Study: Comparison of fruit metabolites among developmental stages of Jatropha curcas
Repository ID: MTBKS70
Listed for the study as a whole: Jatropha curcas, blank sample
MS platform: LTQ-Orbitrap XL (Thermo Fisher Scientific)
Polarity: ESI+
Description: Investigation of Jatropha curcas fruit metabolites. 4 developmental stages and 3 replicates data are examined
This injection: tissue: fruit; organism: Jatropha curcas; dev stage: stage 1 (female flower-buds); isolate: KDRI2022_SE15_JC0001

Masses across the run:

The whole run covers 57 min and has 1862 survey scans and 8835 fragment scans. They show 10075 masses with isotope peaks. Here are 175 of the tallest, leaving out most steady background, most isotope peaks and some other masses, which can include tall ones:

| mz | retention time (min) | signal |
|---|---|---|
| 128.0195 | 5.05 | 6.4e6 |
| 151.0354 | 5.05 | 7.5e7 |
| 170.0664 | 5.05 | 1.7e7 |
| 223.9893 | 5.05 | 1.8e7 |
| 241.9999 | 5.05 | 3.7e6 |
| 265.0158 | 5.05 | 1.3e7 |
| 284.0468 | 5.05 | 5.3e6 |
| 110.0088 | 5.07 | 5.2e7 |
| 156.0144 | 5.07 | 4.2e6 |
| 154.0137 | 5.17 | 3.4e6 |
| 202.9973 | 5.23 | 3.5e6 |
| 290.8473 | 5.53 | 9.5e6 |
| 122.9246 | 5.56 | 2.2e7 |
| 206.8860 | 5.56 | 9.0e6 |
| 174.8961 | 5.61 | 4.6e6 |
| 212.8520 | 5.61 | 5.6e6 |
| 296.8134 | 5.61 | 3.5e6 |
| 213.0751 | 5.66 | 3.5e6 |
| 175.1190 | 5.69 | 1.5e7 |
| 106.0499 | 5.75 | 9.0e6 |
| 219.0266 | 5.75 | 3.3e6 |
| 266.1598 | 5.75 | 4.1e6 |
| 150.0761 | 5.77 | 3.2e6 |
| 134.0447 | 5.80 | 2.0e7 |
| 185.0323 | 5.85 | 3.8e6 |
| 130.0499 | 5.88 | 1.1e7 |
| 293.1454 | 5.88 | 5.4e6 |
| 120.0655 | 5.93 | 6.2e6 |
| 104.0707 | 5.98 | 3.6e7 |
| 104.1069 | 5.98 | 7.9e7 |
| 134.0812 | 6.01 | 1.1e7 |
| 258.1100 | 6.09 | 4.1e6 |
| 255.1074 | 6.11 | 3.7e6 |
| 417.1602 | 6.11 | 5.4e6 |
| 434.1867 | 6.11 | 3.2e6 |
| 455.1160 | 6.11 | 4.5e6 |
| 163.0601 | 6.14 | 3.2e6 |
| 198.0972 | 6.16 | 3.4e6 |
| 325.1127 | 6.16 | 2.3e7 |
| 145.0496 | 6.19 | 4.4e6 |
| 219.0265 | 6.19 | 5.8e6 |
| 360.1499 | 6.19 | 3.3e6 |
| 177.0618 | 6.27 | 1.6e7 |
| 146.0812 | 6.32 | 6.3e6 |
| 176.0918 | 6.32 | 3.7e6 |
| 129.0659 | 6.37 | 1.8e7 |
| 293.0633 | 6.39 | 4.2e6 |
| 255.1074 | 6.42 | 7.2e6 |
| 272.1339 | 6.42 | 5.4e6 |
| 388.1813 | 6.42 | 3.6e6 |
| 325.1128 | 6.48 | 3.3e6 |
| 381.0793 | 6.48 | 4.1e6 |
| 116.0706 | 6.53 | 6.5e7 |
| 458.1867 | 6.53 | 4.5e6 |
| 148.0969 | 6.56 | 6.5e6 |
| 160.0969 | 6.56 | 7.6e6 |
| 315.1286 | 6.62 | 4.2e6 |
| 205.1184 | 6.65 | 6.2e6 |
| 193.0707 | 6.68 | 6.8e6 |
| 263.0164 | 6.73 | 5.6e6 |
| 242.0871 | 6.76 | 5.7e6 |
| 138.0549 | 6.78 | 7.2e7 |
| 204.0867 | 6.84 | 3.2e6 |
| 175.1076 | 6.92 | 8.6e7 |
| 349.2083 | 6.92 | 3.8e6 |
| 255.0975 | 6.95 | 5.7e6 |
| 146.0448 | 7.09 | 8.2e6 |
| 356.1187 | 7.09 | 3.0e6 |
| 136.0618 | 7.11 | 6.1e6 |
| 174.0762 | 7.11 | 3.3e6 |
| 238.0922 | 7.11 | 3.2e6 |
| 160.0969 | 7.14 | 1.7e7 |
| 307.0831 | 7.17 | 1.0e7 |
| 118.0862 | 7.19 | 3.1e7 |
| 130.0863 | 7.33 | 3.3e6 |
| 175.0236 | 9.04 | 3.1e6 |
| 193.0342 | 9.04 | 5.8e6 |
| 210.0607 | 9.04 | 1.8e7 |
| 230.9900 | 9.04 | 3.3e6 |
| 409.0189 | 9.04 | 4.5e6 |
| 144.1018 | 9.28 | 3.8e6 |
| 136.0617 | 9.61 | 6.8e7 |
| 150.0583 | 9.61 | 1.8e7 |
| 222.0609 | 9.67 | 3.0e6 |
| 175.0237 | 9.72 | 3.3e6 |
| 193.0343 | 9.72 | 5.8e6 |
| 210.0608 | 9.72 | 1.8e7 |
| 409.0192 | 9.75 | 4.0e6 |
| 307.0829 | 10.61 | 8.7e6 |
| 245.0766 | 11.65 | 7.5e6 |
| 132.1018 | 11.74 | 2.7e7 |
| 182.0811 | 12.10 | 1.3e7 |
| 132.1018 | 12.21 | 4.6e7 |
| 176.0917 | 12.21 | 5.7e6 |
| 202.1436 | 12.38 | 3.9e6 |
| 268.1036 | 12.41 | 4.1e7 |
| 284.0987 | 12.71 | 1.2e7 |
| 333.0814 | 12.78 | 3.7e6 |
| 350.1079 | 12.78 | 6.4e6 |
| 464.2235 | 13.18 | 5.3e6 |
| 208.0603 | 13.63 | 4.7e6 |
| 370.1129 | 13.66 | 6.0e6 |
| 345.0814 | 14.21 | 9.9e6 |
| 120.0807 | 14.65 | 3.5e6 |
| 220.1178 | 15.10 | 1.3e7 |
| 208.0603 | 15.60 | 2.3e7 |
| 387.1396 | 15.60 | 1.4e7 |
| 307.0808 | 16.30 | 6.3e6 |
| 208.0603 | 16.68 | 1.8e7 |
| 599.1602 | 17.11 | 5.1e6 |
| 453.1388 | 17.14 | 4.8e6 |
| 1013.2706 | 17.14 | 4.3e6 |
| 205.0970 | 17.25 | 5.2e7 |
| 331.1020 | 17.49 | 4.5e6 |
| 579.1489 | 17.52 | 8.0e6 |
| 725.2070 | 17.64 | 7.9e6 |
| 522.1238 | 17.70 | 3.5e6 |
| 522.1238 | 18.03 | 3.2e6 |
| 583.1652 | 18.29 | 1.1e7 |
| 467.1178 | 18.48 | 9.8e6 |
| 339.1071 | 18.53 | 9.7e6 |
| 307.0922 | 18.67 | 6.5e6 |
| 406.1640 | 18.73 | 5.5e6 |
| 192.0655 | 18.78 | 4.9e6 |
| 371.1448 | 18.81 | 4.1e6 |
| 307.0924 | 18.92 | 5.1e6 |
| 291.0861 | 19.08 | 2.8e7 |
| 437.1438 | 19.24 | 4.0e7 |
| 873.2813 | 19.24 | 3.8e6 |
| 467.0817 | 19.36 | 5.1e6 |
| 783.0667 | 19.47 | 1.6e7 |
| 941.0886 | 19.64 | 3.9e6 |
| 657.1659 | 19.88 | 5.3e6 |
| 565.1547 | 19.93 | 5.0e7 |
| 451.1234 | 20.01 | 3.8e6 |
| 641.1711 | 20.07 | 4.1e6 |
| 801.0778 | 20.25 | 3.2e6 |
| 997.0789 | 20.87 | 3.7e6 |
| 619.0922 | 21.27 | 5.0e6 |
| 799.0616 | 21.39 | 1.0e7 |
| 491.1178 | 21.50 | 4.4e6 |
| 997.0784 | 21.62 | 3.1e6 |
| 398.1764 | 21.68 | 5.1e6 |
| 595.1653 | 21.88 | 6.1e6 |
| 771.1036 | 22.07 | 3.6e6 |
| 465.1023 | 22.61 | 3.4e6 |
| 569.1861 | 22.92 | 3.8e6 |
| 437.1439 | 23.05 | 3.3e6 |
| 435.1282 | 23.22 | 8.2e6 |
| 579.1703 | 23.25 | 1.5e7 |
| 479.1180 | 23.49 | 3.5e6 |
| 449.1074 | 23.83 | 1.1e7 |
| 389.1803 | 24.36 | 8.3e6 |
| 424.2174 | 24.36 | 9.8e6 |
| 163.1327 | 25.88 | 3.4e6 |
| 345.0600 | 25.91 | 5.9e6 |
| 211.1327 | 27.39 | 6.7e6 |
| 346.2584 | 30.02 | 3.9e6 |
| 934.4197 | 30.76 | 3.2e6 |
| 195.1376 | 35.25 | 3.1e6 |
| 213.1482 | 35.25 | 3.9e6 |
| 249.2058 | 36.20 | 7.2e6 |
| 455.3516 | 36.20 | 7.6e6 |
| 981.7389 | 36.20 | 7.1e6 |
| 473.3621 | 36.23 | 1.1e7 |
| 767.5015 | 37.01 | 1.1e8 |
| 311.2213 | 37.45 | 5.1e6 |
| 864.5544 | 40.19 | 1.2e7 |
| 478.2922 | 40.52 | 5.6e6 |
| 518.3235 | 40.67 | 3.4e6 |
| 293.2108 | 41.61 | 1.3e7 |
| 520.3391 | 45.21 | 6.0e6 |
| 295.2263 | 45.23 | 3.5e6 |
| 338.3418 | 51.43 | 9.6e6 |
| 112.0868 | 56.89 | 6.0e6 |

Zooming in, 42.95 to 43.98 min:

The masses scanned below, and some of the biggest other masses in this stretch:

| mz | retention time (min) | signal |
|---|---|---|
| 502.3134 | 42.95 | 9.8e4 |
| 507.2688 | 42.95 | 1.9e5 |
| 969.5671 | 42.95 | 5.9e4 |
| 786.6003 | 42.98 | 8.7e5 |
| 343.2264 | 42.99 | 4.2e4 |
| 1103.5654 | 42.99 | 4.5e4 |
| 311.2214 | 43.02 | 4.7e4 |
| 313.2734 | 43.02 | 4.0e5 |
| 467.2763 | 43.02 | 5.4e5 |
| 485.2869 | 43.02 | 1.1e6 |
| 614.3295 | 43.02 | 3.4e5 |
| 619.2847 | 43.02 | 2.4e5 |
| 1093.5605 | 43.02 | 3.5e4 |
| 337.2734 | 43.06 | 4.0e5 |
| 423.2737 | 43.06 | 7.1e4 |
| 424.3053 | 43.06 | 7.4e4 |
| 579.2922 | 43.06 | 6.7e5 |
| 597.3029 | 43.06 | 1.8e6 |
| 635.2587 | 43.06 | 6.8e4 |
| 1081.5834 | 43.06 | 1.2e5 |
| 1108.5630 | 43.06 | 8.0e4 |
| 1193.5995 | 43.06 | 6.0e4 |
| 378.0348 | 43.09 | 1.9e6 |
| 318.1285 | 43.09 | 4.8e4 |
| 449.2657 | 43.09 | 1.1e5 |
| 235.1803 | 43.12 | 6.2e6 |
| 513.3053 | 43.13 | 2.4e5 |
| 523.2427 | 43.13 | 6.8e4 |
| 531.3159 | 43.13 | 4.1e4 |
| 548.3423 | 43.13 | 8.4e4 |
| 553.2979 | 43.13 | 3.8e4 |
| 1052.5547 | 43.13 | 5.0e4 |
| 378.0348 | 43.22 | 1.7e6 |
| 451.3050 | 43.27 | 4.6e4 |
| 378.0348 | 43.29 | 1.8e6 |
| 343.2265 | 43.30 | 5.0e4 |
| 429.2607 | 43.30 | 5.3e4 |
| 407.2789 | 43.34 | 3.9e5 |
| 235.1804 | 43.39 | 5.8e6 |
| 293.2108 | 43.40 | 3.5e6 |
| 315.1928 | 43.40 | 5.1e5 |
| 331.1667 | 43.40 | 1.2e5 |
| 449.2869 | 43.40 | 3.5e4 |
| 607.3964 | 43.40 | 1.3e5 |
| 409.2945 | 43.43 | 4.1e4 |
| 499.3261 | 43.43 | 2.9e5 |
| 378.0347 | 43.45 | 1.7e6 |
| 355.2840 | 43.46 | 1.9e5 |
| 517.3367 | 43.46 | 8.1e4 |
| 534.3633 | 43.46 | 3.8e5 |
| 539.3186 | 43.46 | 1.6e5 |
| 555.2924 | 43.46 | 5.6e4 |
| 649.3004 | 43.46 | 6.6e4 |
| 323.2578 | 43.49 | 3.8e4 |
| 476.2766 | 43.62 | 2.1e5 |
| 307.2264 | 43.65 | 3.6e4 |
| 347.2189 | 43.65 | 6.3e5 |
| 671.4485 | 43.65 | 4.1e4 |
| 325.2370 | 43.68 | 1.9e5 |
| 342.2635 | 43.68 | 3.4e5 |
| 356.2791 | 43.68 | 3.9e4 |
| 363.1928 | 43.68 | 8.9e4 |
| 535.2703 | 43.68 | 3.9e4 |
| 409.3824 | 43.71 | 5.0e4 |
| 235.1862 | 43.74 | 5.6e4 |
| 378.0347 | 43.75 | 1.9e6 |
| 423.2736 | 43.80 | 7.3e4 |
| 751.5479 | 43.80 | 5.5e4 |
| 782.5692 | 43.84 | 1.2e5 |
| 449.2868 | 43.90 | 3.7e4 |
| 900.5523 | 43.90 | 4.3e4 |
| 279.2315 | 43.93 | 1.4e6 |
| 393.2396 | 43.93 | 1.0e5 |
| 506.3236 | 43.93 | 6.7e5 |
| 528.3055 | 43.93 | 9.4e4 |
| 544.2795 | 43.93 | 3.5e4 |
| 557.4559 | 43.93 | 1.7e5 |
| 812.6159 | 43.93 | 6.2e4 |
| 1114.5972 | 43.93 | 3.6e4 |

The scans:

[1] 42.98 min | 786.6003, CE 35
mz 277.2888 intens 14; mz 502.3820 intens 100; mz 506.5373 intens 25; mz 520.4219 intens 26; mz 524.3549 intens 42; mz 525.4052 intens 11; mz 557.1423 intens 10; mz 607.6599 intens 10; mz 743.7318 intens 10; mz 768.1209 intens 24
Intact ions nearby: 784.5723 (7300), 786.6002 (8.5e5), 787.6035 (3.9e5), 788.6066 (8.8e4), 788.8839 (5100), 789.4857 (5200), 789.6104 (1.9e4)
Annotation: Ion formula probably C44H85NO8P+.
Peaks:
  277.2888 C20H37+
  525.4052 C31H58O4P+

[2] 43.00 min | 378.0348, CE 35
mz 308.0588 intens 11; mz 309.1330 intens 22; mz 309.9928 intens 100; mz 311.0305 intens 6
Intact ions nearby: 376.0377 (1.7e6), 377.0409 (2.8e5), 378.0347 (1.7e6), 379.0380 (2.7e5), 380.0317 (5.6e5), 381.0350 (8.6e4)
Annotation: Likely inorganic or metal-containing ion. A better scan would help confirm this.

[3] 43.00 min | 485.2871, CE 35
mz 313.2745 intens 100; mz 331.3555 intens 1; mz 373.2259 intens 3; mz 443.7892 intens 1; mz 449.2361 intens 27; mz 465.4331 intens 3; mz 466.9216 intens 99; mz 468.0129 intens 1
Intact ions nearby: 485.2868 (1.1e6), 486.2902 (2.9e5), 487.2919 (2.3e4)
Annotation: A weak lead: LPG 16:0, C22H45O9P, [M+H]+. Much of the strong signal is not assigned to this ion.

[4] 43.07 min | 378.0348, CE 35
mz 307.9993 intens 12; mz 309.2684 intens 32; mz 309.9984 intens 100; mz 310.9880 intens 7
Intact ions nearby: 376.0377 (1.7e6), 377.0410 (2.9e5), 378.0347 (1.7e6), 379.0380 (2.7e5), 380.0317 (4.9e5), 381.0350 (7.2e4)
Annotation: Likely inorganic or metal-containing ion. A better scan would help confirm this.

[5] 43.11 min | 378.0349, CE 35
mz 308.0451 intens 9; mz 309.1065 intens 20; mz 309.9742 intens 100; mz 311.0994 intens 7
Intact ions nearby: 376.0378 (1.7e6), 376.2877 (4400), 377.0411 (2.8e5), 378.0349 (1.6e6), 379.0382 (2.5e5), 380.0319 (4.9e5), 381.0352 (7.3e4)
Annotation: Likely inorganic or metal-containing ion. A better scan would help confirm this.

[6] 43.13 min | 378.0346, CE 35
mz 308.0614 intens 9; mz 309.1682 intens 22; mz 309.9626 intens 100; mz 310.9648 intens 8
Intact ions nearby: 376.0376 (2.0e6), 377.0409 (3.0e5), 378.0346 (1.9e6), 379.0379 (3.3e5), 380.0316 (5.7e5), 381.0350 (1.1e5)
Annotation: Likely inorganic or metal-containing ion. A better scan would help confirm this.

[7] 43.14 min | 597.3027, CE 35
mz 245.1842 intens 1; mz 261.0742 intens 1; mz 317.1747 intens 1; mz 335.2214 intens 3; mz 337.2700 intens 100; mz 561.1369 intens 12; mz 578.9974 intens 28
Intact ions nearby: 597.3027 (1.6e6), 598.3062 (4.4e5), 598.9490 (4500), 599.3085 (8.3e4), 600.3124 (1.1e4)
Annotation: Ion formula probably C27H50O12P+.

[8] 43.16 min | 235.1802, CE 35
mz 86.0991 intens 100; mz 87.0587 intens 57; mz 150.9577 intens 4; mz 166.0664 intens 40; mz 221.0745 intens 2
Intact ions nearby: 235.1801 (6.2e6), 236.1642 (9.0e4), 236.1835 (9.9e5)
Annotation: Ion formula probably C14H23N2O+. Much of the strong signal is not assigned to this ion.

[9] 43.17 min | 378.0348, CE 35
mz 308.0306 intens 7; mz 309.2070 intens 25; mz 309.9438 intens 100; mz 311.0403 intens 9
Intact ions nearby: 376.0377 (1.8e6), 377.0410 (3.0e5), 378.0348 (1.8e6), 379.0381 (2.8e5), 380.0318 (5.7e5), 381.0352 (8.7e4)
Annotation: Likely inorganic or metal-containing ion. A better scan would help confirm this.

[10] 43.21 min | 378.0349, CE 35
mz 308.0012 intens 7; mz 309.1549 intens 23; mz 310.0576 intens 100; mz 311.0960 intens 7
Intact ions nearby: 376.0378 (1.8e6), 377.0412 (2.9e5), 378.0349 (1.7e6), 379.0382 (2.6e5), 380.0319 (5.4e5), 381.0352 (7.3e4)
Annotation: Likely inorganic or metal-containing ion. A better scan would help confirm this.

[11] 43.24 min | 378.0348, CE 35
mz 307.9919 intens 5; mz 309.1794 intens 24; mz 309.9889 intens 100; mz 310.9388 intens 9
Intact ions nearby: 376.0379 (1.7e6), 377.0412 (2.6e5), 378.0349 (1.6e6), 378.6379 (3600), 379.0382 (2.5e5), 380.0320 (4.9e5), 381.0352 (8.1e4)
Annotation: Likely inorganic or metal-containing ion. A better scan would help confirm this.

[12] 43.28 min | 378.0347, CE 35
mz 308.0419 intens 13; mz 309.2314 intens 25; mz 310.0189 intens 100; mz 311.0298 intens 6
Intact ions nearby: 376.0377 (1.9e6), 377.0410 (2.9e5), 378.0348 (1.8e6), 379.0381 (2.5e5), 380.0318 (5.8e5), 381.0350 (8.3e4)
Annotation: Likely inorganic or metal-containing ion. A better scan would help confirm this.

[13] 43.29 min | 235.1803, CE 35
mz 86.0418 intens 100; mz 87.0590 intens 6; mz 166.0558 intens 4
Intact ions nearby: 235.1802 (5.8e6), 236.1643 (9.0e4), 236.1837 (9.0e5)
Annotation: Ion formula probably C14H23N2O+. Much of the strong signal is not assigned to this ion.

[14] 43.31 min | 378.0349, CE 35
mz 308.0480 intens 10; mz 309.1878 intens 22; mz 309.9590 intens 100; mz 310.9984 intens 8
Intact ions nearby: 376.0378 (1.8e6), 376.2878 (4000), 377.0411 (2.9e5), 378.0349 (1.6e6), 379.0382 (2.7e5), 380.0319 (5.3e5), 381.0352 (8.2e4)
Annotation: Likely inorganic or metal-containing ion. A better scan would help confirm this.

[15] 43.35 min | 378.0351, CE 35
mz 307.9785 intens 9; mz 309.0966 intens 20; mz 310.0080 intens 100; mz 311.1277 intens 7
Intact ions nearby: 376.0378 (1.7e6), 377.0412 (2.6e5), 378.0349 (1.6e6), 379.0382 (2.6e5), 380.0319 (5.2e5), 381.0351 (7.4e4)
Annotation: Likely inorganic or metal-containing ion. A better scan would help confirm this.

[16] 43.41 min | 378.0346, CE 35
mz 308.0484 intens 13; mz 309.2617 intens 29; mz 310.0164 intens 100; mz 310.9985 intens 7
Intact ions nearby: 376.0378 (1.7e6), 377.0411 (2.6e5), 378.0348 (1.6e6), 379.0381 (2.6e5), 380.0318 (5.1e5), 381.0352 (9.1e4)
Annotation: Likely inorganic or metal-containing ion. A better scan would help confirm this.

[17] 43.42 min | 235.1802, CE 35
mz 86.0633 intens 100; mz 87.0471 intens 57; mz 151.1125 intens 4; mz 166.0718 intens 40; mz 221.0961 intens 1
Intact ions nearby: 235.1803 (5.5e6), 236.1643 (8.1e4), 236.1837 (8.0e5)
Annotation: Ion formula probably C14H23N2O+. Much of the strong signal is not assigned to this ion.

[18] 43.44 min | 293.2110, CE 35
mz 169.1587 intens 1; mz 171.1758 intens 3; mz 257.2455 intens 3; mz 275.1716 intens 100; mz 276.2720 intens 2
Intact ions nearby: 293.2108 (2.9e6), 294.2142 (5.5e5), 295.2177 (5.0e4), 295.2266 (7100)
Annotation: Ion formula probably C18H29O3+. A better scan would help confirm this. Much of the strong signal is not assigned to this ion.

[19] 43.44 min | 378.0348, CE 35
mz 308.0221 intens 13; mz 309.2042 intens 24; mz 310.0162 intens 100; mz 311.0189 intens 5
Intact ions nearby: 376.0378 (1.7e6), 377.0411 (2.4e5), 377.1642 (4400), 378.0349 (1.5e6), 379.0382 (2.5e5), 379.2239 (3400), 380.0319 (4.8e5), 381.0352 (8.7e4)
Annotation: Likely inorganic or metal-containing ion. A better scan would help confirm this.

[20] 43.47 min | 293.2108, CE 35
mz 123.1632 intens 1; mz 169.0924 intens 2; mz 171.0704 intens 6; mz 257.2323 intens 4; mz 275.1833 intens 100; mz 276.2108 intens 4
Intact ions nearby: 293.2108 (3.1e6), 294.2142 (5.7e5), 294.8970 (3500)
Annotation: Ion formula probably C18H29O3+. A better scan would help confirm this. Much of the strong signal is not assigned to this ion.

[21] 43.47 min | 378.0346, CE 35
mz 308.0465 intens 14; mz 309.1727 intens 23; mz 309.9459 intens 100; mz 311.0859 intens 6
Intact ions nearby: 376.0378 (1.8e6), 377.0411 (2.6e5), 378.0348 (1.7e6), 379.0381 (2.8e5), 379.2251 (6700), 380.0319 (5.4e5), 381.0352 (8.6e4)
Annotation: Likely inorganic or metal-containing ion. A better scan would help confirm this.

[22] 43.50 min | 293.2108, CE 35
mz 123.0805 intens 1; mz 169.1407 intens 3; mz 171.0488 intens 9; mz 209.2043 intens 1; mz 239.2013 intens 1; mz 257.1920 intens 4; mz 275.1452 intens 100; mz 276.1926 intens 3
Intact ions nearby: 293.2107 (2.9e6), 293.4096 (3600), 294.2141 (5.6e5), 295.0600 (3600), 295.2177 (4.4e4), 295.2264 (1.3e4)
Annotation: Ion formula probably C18H29O3+. A better scan would help confirm this. Much of the strong signal is not assigned to this ion.

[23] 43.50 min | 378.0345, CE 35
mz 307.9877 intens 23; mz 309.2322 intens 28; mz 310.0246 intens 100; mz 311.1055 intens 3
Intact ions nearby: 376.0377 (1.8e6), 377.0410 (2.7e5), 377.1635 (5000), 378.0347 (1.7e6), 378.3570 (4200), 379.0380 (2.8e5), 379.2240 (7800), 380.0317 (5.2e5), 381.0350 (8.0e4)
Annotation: Likely inorganic or metal-containing ion. A better scan would help confirm this.

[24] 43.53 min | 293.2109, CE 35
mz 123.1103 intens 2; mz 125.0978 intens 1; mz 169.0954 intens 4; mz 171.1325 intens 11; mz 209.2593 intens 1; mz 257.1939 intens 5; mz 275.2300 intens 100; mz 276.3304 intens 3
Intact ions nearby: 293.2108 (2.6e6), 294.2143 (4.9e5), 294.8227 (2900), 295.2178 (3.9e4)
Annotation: Ion formula probably C18H29O3+. A better scan would help confirm this. Much of the strong signal is not assigned to this ion.

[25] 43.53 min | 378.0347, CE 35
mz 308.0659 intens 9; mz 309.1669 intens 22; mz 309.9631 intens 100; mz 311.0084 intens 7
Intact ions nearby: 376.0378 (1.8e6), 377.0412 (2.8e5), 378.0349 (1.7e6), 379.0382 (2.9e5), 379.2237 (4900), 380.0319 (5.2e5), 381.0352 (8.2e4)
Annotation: Likely inorganic or metal-containing ion. A better scan would help confirm this.

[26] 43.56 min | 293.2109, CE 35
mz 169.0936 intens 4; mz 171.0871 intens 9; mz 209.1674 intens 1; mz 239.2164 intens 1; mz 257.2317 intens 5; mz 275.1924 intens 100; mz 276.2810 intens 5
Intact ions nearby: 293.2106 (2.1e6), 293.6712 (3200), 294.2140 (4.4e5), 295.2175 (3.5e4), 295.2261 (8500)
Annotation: Ion formula probably C18H29O3+. A better scan would help confirm this. Much of the strong signal is not assigned to this ion.

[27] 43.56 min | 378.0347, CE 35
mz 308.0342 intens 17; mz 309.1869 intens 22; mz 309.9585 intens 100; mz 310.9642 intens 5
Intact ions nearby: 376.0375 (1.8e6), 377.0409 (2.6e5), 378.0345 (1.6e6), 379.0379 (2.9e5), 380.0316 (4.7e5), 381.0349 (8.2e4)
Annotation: Likely inorganic or metal-containing ion. A better scan would help confirm this.

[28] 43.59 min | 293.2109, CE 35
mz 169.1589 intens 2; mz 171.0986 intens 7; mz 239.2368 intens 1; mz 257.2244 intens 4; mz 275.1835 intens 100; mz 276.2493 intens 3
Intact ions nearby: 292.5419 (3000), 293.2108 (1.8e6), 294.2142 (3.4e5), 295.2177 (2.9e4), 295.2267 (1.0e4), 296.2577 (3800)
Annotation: Ion formula probably C18H29O3+. A better scan would help confirm this. Much of the strong signal is not assigned to this ion.

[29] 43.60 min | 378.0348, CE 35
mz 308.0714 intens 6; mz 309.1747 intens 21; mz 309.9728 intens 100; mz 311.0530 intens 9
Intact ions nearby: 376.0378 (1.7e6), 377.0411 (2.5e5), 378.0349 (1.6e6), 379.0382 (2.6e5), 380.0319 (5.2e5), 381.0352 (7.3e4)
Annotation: Likely inorganic or metal-containing ion. A better scan would help confirm this.

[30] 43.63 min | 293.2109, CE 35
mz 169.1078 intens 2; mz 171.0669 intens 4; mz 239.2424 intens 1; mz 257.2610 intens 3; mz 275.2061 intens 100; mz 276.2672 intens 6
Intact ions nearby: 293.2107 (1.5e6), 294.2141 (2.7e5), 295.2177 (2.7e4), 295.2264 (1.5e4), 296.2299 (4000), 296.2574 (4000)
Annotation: Ion formula probably C18H29O3+. A better scan would help confirm this. Much of the strong signal is not assigned to this ion.

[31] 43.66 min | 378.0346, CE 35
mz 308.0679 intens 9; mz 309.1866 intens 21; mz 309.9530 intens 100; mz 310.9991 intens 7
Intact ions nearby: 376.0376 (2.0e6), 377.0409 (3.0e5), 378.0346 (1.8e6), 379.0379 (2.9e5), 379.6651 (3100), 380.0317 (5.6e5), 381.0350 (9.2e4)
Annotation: Likely inorganic or metal-containing ion. A better scan would help confirm this.

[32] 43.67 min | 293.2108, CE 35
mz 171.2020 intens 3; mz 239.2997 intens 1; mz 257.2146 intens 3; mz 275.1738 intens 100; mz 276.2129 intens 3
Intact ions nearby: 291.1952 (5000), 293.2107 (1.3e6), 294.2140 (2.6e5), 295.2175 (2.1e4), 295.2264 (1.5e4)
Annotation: Ion formula probably C18H29O3+. A better scan would help confirm this. Much of the strong signal is not assigned to this ion.

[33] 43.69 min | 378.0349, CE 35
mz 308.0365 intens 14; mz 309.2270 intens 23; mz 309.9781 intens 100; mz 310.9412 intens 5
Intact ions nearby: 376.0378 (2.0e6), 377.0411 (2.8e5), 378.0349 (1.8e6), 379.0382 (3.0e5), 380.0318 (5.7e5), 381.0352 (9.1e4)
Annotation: Likely inorganic or metal-containing ion. A better scan would help confirm this.

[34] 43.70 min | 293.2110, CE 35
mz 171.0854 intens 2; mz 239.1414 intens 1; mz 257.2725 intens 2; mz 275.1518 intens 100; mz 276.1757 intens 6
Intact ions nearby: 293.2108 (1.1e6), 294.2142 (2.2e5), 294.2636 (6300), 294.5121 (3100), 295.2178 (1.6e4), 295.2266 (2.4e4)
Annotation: Ion formula probably C18H29O3+. A better scan would help confirm this. Much of the strong signal is not assigned to this ion.

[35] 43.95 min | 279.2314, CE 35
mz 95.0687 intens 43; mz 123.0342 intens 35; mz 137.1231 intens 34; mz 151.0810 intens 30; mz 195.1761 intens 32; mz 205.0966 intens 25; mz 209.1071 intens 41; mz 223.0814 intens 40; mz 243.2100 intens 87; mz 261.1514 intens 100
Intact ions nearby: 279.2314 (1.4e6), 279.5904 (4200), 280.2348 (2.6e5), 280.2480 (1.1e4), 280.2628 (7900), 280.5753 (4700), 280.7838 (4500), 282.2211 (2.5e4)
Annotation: Ion formula probably C18H31O2+. This spectrum alone may not be enough to confirm it. Much of the strong signal is not assigned to this ion.

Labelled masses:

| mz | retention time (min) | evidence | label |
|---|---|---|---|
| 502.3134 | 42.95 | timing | probably [M+NH4]+ of the molecule that gives 485.2869 (tentatively LPG 16:0) |
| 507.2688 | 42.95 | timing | probably [M+Na]+ of the molecule that gives 485.2869 (tentatively LPG 16:0) |
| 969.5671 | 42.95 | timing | probably [2M+H]+ of the molecule that gives 485.2869 (tentatively LPG 16:0) |
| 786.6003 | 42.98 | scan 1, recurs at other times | tentatively C44H85NO8P+ (perhaps background, or a peak's tail) |
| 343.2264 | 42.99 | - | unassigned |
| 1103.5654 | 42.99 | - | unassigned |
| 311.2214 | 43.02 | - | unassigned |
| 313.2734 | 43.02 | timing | probably an in-source fragment of the molecule that gives 485.2869 (tentatively LPG 16:0) |
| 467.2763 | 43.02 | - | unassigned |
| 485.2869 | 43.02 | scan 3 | tentatively LPG 16:0, C22H45O9P [M+H]+ (the spectrum may be mixed) |
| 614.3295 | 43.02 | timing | probably [M+NH4]+ of the molecule that gives 597.3029 (tentatively C27H49O12P) |
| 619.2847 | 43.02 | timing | probably [M+Na]+ of the molecule that gives 597.3029 (tentatively C27H49O12P) |
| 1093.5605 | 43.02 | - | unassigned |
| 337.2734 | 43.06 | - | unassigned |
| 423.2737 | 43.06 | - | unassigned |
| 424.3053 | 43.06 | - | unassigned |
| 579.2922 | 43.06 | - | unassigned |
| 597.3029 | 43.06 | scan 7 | tentatively C27H50O12P+, which with 619.2847, 614.3295, 635.2587 and 1193.5995 fits [M+H]+ of C27H49O12P |
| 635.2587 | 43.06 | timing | probably [M+K]+ of the molecule that gives 597.3029 (tentatively C27H49O12P) |
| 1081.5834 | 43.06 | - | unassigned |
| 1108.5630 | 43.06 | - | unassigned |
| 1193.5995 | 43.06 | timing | probably [2M+H]+ of the molecule that gives 597.3029 (tentatively C27H49O12P) |
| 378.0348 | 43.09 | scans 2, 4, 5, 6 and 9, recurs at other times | probably an inorganic or metal-containing ion (perhaps background, or a peak's tail) |
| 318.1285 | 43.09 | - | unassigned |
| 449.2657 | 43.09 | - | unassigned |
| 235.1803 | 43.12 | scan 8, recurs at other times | tentatively C14H23N2O+ (the spectrum may be mixed) (perhaps background, or a peak's tail) |
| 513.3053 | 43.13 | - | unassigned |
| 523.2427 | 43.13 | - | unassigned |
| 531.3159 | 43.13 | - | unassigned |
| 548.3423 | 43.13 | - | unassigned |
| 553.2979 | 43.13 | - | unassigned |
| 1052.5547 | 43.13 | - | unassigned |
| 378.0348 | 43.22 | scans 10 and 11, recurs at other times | probably an inorganic or metal-containing ion (perhaps background, or a peak's tail) |
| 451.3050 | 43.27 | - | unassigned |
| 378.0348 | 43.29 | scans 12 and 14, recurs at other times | probably an inorganic or metal-containing ion (perhaps background, or a peak's tail) |
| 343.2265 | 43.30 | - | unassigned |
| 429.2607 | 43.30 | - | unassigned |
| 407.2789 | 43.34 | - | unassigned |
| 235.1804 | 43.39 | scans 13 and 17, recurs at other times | tentatively C14H23N2O+ (the spectrum may be mixed) (perhaps background, or a peak's tail) |
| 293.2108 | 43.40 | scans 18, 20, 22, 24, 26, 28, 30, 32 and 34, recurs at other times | tentatively C18H29O3+ (the spectrum may be mixed) (perhaps background, or a peak's tail) |
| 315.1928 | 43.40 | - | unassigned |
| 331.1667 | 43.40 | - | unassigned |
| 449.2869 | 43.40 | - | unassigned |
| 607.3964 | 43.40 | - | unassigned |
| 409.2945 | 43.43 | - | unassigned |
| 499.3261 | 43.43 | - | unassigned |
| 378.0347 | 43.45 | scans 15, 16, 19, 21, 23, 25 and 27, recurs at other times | probably an inorganic or metal-containing ion (perhaps background, or a peak's tail) |
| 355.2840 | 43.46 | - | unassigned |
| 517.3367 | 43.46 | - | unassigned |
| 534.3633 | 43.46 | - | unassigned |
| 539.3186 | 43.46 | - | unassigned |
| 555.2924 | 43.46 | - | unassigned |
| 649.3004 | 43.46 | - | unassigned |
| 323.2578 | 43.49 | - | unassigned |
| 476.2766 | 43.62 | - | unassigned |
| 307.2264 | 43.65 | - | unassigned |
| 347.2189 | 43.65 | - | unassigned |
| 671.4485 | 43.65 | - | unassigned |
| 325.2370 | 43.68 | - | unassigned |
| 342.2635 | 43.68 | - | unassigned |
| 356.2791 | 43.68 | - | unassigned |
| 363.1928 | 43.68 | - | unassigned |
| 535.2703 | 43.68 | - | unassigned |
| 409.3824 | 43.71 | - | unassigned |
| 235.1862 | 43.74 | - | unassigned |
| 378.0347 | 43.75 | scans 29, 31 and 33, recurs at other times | probably an inorganic or metal-containing ion (perhaps background, or a peak's tail) |
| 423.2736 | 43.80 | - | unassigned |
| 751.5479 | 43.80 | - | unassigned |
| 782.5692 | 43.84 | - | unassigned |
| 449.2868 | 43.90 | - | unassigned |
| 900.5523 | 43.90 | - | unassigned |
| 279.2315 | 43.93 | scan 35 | tentatively C18H31O2+ (the spectrum may be mixed) |
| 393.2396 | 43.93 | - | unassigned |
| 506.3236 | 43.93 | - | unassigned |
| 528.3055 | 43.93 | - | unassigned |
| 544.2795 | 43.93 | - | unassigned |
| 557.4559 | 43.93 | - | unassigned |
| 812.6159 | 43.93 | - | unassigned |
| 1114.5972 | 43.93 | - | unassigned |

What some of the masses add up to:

- At 43.02 min, 5 masses probably come from one molecule, tentatively LPG 16:0 (C22H45O9P): 485.2869 [M+H]+, 507.2688 [M+Na]+, 502.3134 [M+NH4]+, 969.5671 [2M+H]+ and 313.2734 fragment.
- At 43.06 min, 5 masses probably come from one molecule, C27H49O12P: 597.3029 [M+H]+, 619.2847 [M+Na]+, 614.3295 [M+NH4]+, 635.2587 [M+K]+ and 1193.5995 [2M+H]+.